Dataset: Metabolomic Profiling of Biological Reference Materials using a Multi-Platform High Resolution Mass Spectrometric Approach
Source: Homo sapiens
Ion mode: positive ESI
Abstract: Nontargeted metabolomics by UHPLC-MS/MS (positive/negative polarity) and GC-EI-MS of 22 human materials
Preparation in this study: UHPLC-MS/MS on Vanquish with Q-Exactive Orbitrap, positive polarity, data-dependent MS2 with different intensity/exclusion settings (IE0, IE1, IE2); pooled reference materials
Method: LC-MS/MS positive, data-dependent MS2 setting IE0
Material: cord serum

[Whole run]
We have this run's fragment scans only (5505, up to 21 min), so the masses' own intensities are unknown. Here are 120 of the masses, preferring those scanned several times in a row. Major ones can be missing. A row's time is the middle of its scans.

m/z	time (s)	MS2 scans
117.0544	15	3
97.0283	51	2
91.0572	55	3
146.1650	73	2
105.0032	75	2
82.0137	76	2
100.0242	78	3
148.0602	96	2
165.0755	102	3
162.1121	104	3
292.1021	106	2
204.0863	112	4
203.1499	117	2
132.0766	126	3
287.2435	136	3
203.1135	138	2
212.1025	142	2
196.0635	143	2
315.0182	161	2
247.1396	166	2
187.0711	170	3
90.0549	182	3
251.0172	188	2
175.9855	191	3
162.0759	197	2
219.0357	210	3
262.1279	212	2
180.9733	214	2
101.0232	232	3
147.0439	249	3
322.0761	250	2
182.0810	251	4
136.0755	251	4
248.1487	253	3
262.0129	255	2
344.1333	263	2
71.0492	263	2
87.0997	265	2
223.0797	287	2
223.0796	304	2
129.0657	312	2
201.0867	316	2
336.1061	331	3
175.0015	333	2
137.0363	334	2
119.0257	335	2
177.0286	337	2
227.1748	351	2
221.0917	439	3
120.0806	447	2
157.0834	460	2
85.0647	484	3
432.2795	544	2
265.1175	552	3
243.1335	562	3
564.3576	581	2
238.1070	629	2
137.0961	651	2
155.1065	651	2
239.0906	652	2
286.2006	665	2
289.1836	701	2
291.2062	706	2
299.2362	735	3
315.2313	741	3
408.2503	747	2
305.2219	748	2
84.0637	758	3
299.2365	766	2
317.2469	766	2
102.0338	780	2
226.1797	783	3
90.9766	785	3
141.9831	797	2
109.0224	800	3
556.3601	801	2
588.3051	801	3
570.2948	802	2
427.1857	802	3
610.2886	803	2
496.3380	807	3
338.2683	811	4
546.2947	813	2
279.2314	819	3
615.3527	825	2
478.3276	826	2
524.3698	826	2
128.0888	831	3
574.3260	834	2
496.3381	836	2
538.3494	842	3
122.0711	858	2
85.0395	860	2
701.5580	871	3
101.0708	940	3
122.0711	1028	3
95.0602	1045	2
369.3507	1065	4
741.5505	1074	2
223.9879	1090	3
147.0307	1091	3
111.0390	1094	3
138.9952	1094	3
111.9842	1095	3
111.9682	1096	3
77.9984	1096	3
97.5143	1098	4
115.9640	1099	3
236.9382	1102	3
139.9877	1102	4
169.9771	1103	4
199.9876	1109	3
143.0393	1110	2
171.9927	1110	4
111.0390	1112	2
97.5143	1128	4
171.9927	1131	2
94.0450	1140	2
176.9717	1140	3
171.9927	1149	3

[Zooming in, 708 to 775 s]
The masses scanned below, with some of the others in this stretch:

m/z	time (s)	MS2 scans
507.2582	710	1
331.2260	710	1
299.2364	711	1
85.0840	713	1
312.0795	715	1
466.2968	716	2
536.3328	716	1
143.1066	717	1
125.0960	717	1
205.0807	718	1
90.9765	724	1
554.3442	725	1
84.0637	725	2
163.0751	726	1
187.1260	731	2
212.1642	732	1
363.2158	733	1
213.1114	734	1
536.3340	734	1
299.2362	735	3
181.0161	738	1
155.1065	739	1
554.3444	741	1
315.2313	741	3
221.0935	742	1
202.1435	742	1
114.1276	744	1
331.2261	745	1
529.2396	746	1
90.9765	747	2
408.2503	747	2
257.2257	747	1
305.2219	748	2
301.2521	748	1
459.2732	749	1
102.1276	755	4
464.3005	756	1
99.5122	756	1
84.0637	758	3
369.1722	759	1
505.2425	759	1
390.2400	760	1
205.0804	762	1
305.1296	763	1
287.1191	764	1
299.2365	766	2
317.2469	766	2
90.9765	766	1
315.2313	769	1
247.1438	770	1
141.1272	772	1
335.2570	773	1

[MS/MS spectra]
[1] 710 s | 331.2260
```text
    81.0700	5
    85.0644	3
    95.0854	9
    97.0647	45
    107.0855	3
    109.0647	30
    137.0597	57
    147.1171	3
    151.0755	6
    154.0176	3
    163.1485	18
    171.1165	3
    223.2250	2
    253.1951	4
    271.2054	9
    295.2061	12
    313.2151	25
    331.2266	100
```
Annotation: Composition C21H31O3+; not identified further. (p = 1.00). Likely class: Steroids and steroid derivatives.
Assigned peaks: 81.0700: C6H9+; 85.0644: C5H9O+; 95.0854: C7H11+; 97.0647: C6H9O+; 107.0855: C8H11+; 109.0647: C7H9O+; 137.0597: C8H9O2+; 147.1171: C11H15+; 151.0755: C9H11O2+; 163.1485: C12H19+; 171.1165: C13H15+; 253.1951: C19H25+; 271.2054: C19H27O+; 295.2061: C21H27O+; 313.2151: C21H29O2+; 331.2266: precursor

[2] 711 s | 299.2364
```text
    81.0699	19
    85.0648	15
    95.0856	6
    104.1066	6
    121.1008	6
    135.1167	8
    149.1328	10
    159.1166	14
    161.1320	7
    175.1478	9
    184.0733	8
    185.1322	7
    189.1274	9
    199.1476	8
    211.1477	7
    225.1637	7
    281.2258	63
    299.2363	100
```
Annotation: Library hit: pregnenolone; C21H32O2; [M+H-H2O]+; CC(=O)C1CCC2C3CC=C4CC(O)CCC4(C)C3CCC12C. Belongs to Lipids and lipid-like molecules > Steroids and steroid derivatives.
Assigned peaks: 81.0699: C6H9+; 85.0648: C5H9O+; 95.0856: C7H11+; 121.1008: C9H13+; 135.1167: C10H15+; 149.1328: C11H17+; 159.1166: C12H15+; 161.1320: C12H17+; 175.1478: C13H19+; 185.1322: C14H17+; 189.1274: C13H17O+; 199.1476: C15H19+; 211.1477: C16H19+; 225.1637: C17H21+; 281.2258: C21H29+; 299.2363: precursor

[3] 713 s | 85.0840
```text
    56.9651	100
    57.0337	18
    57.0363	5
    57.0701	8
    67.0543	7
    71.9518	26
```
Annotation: Composition C5H10N+; not identified further. The selected precursor is its M+1 isotope peak.

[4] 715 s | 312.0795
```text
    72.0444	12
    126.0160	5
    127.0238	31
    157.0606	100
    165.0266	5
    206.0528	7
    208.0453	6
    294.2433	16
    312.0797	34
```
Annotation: Small ions: 157.0606 C6H9N2O3+, 72.0444 C3H6NO+. Candidate ion formulas, none certain: C10H15N3NaO7+ 0.42. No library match.

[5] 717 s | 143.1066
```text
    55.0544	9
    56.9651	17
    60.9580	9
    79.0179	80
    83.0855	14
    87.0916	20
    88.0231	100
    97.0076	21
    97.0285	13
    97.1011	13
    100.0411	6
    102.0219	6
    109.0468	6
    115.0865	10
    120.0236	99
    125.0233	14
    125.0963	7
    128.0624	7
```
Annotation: C8H15O2+; most likely C8H14O2 as [M+H]+. No structure assigned. Much of the strong signal is not assigned to this ion.

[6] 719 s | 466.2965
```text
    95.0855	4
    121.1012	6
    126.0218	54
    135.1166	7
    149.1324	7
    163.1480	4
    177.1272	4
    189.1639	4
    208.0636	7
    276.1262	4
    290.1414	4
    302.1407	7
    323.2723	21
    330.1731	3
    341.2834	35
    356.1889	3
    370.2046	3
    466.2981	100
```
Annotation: Taurolithocholic acid, C26H45NO5S, [M+H-H2O]+, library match (level 2). SMILES CC(CCC(=O)NCCS(=O)(=O)O)C1CCC2C3CCC4CC(O)CCC4(C)C3CCC12C. Belongs to Steroids and steroid derivatives.
Assigned peaks: 95.0855: C7H11+; 121.1012: C9H13+; 126.0218: C2H8NO3S+; 135.1166: C10H15+; 149.1324: C11H17+; 163.1480: C12H19+; 177.1272: C12H17O+; 189.1639: C14H21+; 208.0636: C7H14NO4S+ (*C(C)CCC(=O)NCCS(=O)(=O)O); 276.1262: C12H22NO4S+; 290.1414: C13H24NO4S+; 302.1407: C14H24NO4S+; 323.2723: C24H35+; 341.2834: C24H37O+; 370.2046: C19H32NO4S+; 466.2981: precursor

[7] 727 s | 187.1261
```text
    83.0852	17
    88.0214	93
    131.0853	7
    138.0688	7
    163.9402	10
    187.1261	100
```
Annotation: C9H19N2S+; most likely C9H18N2S as [M+H]+. No structure assigned. (p = 0.93).
Assigned peaks: 83.0852: C6H11+; 88.0214: C3H6NS+; 187.1261: precursor
Structure candidates for C9H18N2S [M+H]+, most likely first: 3-cyclohexyl-1,1-dimethylthiourea, CN(C)C(=S)NC1CCCCC1 (8%); 3-butyl-2,3,6,7-tetrahydro-1,4-thiazepin-5-amine, CCCCC1CSCCC(N)=N1 (5%); CSCC(N)=NC1CCCCC1 (in silico) (3%); other (84%)

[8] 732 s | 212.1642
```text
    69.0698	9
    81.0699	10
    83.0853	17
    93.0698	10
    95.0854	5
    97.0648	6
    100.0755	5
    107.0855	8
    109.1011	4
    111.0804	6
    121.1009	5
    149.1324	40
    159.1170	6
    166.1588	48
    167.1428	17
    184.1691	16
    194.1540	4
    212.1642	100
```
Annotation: Composition C12H22NO2+; not identified further. (p = 1.00).
Assigned peaks: 69.0698: C5H9+; 81.0699: C6H9+; 83.0853: C6H11+; 93.0698: C7H9+; 95.0854: C7H11+; 97.0648: C6H9O+; 100.0755: C5H10NO+; 107.0855: C8H11+; 109.1011: C8H13+; 111.0804: C7H11O+; 121.1009: C9H13+; 149.1324: C11H17+; 159.1170: C12H15+; 166.1588: C11H20N+; 167.1428: C11H19O+; 184.1691: C11H22NO+; 194.1540: C12H20NO+; 212.1642: precursor
Structure candidates, most likely first: azacyclotridecane-2,13-dione, O=C1CCCCCCCCCCC(=O)N1 as [M+H]+ (16%); 12-amino-12-oxododecanoic acid, NC(=O)CCCCCCCCCCC(=O)O as [M+H-H2O]+ (in silico) (9%); other (75%)

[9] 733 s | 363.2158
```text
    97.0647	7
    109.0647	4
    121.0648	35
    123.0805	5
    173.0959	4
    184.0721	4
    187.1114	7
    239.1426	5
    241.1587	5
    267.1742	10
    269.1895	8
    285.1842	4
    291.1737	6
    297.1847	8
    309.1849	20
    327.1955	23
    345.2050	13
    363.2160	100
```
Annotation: C21H30O5, seen as [M+H]+. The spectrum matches Hydrocortisone, C1(O)(C(=O)CO)CCC2C3CCC4=CC(=O)CCC4(C)C3C(O)CC21C (MSI level 2). Belongs to Lipids and lipid-like molecules > Steroids and steroid derivatives.
Assigned peaks: 97.0647: C6H9O+; 109.0647: C7H9O+; 121.0648: C8H9O+; 123.0805: C8H11O+; 173.0959: C12H13O+; 187.1114: C13H15O+; 241.1587: C17H21O+; 267.1742: C19H23O+; 269.1895: C19H25O+; 285.1842: C19H25O2+; 291.1737: C21H23O+; 297.1847: C20H25O2+; 309.1849: C21H25O2+; 327.1955: C21H27O3+; 345.2050: C21H29O4+; 363.2160: precursor

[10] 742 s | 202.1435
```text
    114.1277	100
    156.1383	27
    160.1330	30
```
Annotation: [M+H]+ of C10H19NO3, probably N-Acetylaminooctanoic acid, CCCCCCC(NC(C)=O)C(=O)O. (p = 0.73). Likely class: Carboxylic acids and derivatives.
Assigned peaks: 114.1277: C7H16N+; 156.1383: C9H18NO+; 160.1330: C8H18NO2+
Structure candidates for C10H19NO3 [M+H]+, most likely first: N-Acetylaminooctanoic acid, CCCCCCC(NC(C)=O)C(=O)O (73%); other (27%)

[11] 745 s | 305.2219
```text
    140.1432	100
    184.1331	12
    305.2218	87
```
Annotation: C18H29N2O2+; most likely C18H28N2O2 as [M+H]+. No structure assigned. (p = 0.94). Likely class: Carboxylic acids and derivatives.
Assigned peaks: 140.1432: C9H18N+; 184.1331: C10H18NO2+; 305.2218: precursor
Structure candidates for C18H28N2O2 [M+H]+, most likely first: CCCCN1CCCCC1C(=O)Nc1c(C)cc(O)cc1C (22%); CCCC[N+]1([O-])CCCCC1C(=O)Nc1c(C)cccc1C (3%); other (75%)

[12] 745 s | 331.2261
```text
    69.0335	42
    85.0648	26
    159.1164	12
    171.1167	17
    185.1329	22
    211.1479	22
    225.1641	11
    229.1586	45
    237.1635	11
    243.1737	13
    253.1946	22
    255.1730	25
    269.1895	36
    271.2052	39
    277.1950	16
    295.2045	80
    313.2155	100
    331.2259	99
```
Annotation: Composition C21H31O3+; not identified further. (p = 1.00). Likely class: Steroids and steroid derivatives.
Assigned peaks: 69.0335: C4H5O+; 85.0648: C5H9O+; 159.1164: C12H15+; 171.1167: C13H15+; 185.1329: C14H17+; 211.1479: C16H19+; 225.1641: C17H21+; 229.1586: C16H21O+; 237.1635: C18H21+; 243.1737: C17H23O+; 253.1946: C19H25+; 269.1895: C19H25O+; 271.2052: C19H27O+; 277.1950: C21H25+; 295.2045: C21H27O+; 313.2155: C21H29O2+; 331.2259: precursor
Structure candidates for C21H30O3 [M+H]+, most likely first: 6beta-hydroxyprogesterone, CC(=O)C1CCC2C3CC(O)C4=CC(=O)CCC4(C)C3CCC12C (12%); CC(=O)C1CCC2C3CCC4(O)CC(=O)CCC4(C)C3=CCC12C (6%); other (82%)

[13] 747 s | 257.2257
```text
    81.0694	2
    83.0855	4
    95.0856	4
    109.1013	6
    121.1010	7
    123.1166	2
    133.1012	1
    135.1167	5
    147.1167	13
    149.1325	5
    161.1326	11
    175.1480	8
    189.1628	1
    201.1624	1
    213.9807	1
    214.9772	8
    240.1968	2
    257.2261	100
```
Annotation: Composition C19H29+; not identified further. (p = 1.00).
Assigned peaks: 81.0694: C6H9+; 83.0855: C6H11+; 95.0856: C7H11+; 109.1013: C8H13+; 121.1010: C9H13+; 123.1166: C9H15+; 133.1012: C10H13+; 135.1167: C10H15+; 147.1167: C11H15+; 149.1325: C11H17+; 161.1326: C12H17+; 175.1480: C13H19+; 189.1628: C14H21+; 257.2261: precursor

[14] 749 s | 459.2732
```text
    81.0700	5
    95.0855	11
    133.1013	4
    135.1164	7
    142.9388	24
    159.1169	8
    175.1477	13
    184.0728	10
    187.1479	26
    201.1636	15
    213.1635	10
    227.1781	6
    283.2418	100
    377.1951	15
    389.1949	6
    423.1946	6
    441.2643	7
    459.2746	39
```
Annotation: Ion formula probably C27H39O6+. (p = 0.80). Likely class: Steroids and steroid derivatives.
Assigned peaks: 81.0700: C6H9+; 95.0855: C7H11+; 133.1013: C10H13+; 135.1164: C10H15+; 159.1169: C12H15+; 175.1477: C13H19+; 187.1479: C14H19+; 201.1636: C15H21+; 213.1635: C16H21+; 283.2418: C21H31+; 377.1951: C21H29O6+; 389.1949: C22H29O6+; 441.2643: C27H37O5+; 459.2746: precursor

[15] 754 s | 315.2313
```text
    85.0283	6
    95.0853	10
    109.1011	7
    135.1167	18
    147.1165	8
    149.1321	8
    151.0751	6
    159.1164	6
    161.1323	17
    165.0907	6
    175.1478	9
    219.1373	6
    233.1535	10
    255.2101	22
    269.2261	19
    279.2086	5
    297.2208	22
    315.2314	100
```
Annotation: Composition C21H31O2+; not identified further. (p = 1.00).
Assigned peaks: 85.0283: C4H5O2+; 95.0853: C7H11+; 109.1011: C8H13+; 135.1167: C10H15+; 147.1165: C11H15+; 149.1321: C11H17+; 151.0751: C9H11O2+; 159.1164: C12H15+; 161.1323: C12H17+; 165.0907: C10H13O2+; 175.1478: C13H19+; 219.1373: C14H19O2+; 233.1535: C15H21O2+; 255.2101: C19H27+; 269.2261: C20H29+; 297.2208: C21H29O+; 315.2314: precursor

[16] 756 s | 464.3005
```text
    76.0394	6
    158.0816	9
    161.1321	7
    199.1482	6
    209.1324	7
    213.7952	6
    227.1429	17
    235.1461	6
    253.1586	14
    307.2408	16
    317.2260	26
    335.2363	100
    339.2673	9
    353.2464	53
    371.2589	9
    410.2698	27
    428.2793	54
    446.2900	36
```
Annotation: Composition C26H42NO6+; not identified further. (p = 1.00). Likely class: Steroids and steroid derivatives.
Assigned peaks: 76.0394: C2H6NO2+; 158.0816: C7H12NO3+; 161.1321: C12H17+; 199.1482: C15H19+; 209.1324: C16H17+; 227.1429: C16H19O+; 253.1586: C18H21O+; 307.2408: C23H31+; 317.2260: C24H29+; 335.2363: C24H31O+; 339.2673: C24H35O+; 353.2464: C24H33O2+; 371.2589: C24H35O3+; 410.2698: C26H36NO3+; 428.2793: C26H38NO4+; 446.2900: C26H40NO5+

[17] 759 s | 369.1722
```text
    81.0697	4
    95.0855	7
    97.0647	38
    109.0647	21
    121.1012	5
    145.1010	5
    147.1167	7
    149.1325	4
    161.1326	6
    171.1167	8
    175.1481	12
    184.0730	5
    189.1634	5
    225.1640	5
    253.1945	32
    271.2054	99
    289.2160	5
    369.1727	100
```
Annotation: Formula C19H28O5S, ion [M+H]+. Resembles testosterone sulfate (CC12CCC(=O)C=C1CCC1C2CCC2(C)C(OS(=O)(=O)O)CCC12) but not peak for peak; possibly an isomer. Compound class: Lipids and lipid-like molecules > Steroids and steroid derivatives.
Assigned peaks: 81.0697: C6H9+; 95.0855: C7H11+; 97.0647: C6H9O+; 109.0647: C7H9O+; 121.1012: C9H13+; 145.1010: C11H13+; 147.1167: C11H15+; 149.1325: C11H17+; 161.1326: C12H17+; 171.1167: C13H15+; 175.1481: C13H19+; 189.1634: C14H21+; 225.1640: C17H21+; 271.2054: C19H27O+; 289.2160: C19H29O2+; 369.1727: precursor

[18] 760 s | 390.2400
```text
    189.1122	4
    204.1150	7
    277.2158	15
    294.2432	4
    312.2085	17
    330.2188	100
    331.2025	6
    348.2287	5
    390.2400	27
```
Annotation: Mass differences fit C2H4O2 to 330.2188. Candidate ion formulas, none certain: C19H37NO5P+ 0.50. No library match.

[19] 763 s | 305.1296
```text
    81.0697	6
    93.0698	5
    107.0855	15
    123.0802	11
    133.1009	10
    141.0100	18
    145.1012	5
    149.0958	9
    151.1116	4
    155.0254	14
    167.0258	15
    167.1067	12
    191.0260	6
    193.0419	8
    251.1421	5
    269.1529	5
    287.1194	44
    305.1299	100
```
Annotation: C18H22ClO2+; most likely C18H21ClO2 as [M+H]+. No structure assigned. (p = 0.91). Likely class: Steroids and steroid derivatives.
Assigned peaks: 81.0697: C6H9+; 93.0698: C7H9+; 107.0855: C8H11+; 123.0802: C8H11O+; 133.1009: C10H13+; 141.0100: C7H6ClO+; 145.1012: C11H13+; 149.0958: C10H13O+; 151.1116: C10H15O+; 155.0254: C8H8ClO+; 167.0258: C9H8ClO+; 167.1067: C10H15O2+; 191.0260: C11H8ClO+; 193.0419: C11H10ClO+; 251.1421: C18H19O+; 269.1529: C18H21O2+; 287.1194: C18H20ClO+; 305.1299: precursor
Structure candidates for C18H21ClO2 [M+H]+, most likely first: CC12CCC3C4C=CC(=O)C(Cl)=C4CCC3C1CCC2=O (in silico) (7%); CC12CCC3C4C=C(Cl)C(=O)C=C4CCC3C1CCC2=O (in silico) (6%); other (87%)

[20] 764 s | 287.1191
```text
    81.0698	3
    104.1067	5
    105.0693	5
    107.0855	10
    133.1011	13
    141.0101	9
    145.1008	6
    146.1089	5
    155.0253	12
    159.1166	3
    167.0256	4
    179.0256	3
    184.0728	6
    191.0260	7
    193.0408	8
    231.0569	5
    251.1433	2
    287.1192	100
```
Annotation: Comes out with scan 19, and the two masses fit one molecule, C18H21ClO2, as [M+H]+ there and [M+H-H2O]+ here. From this scan alone: Mass differences fit HCl to 251.1433, C4H8 to 231.0569. Small ions: 159.1166 C12H15+, 145.1008 C11H13+, 133.1011 C10H13+, 107.0855 C8H11+, 105.0693 C8H9+, 104.1067 C5H14NO+, 81.0698 C6H9+. Often a marker: 104.1067 (choline); isomers are possible. No formula scored well. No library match.

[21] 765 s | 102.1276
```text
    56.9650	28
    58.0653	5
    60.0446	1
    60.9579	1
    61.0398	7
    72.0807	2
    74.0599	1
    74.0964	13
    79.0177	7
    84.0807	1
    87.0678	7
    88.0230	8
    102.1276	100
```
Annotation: Ion formula probably C6H16N+.

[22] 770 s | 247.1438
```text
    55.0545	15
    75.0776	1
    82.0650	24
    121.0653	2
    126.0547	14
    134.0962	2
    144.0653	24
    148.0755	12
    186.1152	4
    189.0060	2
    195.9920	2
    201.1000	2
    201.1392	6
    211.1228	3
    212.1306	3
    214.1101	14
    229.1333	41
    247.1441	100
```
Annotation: Composition C14H19N2O2+; not identified further. (p = 0.98). Likely class: Benzene and substituted derivatives.
Assigned peaks: 55.0545: C4H7+; 82.0650: C5H8N+; 121.0653: C8H9O+; 126.0547: C6H8NO2+; 134.0962: C9H12N+; 148.0755: C9H10NO+; 201.1392: C13H17N2+; 211.1228: C14H15N2+; 214.1101: C13H14N2O+•; 229.1333: C14H17N2O+; 247.1441: precursor

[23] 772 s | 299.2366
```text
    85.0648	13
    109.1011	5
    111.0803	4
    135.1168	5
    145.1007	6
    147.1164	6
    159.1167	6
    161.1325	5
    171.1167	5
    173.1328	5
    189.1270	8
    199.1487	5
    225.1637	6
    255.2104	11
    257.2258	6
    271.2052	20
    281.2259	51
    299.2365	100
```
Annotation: Composition C21H31O+; not identified further. (p = 1.00). Likely class: Steroids and steroid derivatives.
Assigned peaks: 85.0648: C5H9O+; 109.1011: C8H13+; 111.0803: C7H11O+; 135.1168: C10H15+; 145.1007: C11H13+; 147.1164: C11H15+; 159.1167: C12H15+; 161.1325: C12H17+; 171.1167: C13H15+; 173.1328: C13H17+; 189.1270: C13H17O+; 199.1487: C15H19+; 225.1637: C17H21+; 255.2104: C19H27+; 257.2258: C19H29+; 271.2052: C19H27O+; 281.2259: C21H29+; 299.2365: precursor

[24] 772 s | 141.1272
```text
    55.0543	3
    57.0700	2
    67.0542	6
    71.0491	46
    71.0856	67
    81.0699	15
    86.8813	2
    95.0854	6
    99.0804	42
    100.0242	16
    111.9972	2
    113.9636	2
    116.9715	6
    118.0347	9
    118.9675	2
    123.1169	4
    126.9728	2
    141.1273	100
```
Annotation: Composition C9H17O+; not identified further. (p = 1.00).
Assigned peaks: 67.0542: C5H7+; 71.0491: C4H7O+; 71.0856: C5H11+; 81.0699: C6H9+; 95.0854: C7H11+; 99.0804: C6H11O+; 123.1169: C9H15+; 141.1273: precursor

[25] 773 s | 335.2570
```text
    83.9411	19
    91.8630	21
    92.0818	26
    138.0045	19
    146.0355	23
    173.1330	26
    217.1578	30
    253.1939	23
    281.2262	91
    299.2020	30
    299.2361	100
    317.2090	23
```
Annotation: C21H35O3+; most likely C21H34O3 as [M+H]+. No structure assigned. (p = 0.80). Likely class: Steroids and steroid derivatives.
Assigned peaks: 173.1330: C13H17+; 217.1578: C15H21O+; 253.1939: C19H25+; 281.2262: C21H29+; 299.2361: C21H31O+
Structure candidates for C21H34O3 [M+H]+, most likely first: CC(=O)C1CCC2C3CC(O)C4CC(O)CCC4(C)C3CCC12C (22%); 5alpha-pregnan-3alpha,11beta-diol-20-one, CC(=O)C1CCC2C3CCC4CC(O)CCC4(C)C3C(O)CC12C (15%); 3alpha,12alpha-Dihydroxy-5beta-pregnan-20-one, CC(=O)C1CCC2C3CCC4CC(O)CCC4(C)C3CC(O)C12C (10%); other (53%)

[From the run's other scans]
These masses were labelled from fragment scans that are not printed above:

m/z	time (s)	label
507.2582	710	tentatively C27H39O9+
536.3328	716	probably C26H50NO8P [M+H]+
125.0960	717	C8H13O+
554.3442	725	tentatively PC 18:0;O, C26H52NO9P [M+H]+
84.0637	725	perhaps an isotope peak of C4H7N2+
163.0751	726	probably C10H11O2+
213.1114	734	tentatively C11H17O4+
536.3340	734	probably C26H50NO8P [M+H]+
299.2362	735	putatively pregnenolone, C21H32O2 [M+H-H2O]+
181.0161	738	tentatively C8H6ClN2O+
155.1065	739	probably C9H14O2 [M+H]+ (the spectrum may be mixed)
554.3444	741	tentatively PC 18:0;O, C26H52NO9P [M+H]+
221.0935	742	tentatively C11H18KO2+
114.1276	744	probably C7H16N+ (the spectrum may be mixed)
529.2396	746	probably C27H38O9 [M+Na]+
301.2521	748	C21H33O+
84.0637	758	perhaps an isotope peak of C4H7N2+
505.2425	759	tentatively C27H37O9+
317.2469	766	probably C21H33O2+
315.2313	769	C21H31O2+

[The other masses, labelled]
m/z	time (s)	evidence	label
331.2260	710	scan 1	C21H31O3+
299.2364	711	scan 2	putatively pregnenolone, C21H32O2 [M+H-H2O]+
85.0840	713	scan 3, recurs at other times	perhaps an isotope peak of C5H10N+ (perhaps background, or a peak's tail)
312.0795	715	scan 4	unknown
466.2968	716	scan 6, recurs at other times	putatively Taurolithocholic acid, C26H45NO5S [M+H-H2O]+ (perhaps background, or a peak's tail)
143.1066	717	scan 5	probably C8H14O2 [M+H]+ (the spectrum may be mixed)
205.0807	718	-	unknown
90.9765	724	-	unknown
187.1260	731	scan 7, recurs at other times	probably C9H18N2S [M+H]+ (perhaps background, or a peak's tail)
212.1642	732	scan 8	C12H22NO2+
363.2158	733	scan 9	putatively Hydrocortisone, C21H30O5 [M+H]+
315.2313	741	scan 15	C21H31O2+
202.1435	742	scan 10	likely N-Acetylaminooctanoic acid, C10H19NO3 [M+H]+
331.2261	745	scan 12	C21H31O3+
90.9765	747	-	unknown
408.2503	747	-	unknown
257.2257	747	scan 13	C19H29+
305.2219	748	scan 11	probably C18H28N2O2 [M+H]+
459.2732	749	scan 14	tentatively C27H39O6+
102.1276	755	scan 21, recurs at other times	tentatively C6H16N+ (perhaps background, or a peak's tail)
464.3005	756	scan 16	C26H42NO6+
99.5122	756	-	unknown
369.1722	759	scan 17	tentatively testosterone sulfate or an isomer, C19H28O5S [M+H]+
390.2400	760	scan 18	unknown
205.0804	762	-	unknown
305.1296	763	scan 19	probably C18H21ClO2 [M+H]+
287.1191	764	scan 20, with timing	probably [M+H-H2O]+ of the molecule that gives 305.1296 (C18H21ClO2)
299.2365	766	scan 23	C21H31O+
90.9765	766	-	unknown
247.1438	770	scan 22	C14H19N2O2+
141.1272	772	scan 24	C9H17O+
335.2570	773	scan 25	probably C21H34O3 [M+H]+

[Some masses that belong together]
- At 763 s, 2 masses probably come from one molecule, C18H21ClO2: 305.1296 [M+H]+ and 287.1191 [M+H-H2O]+.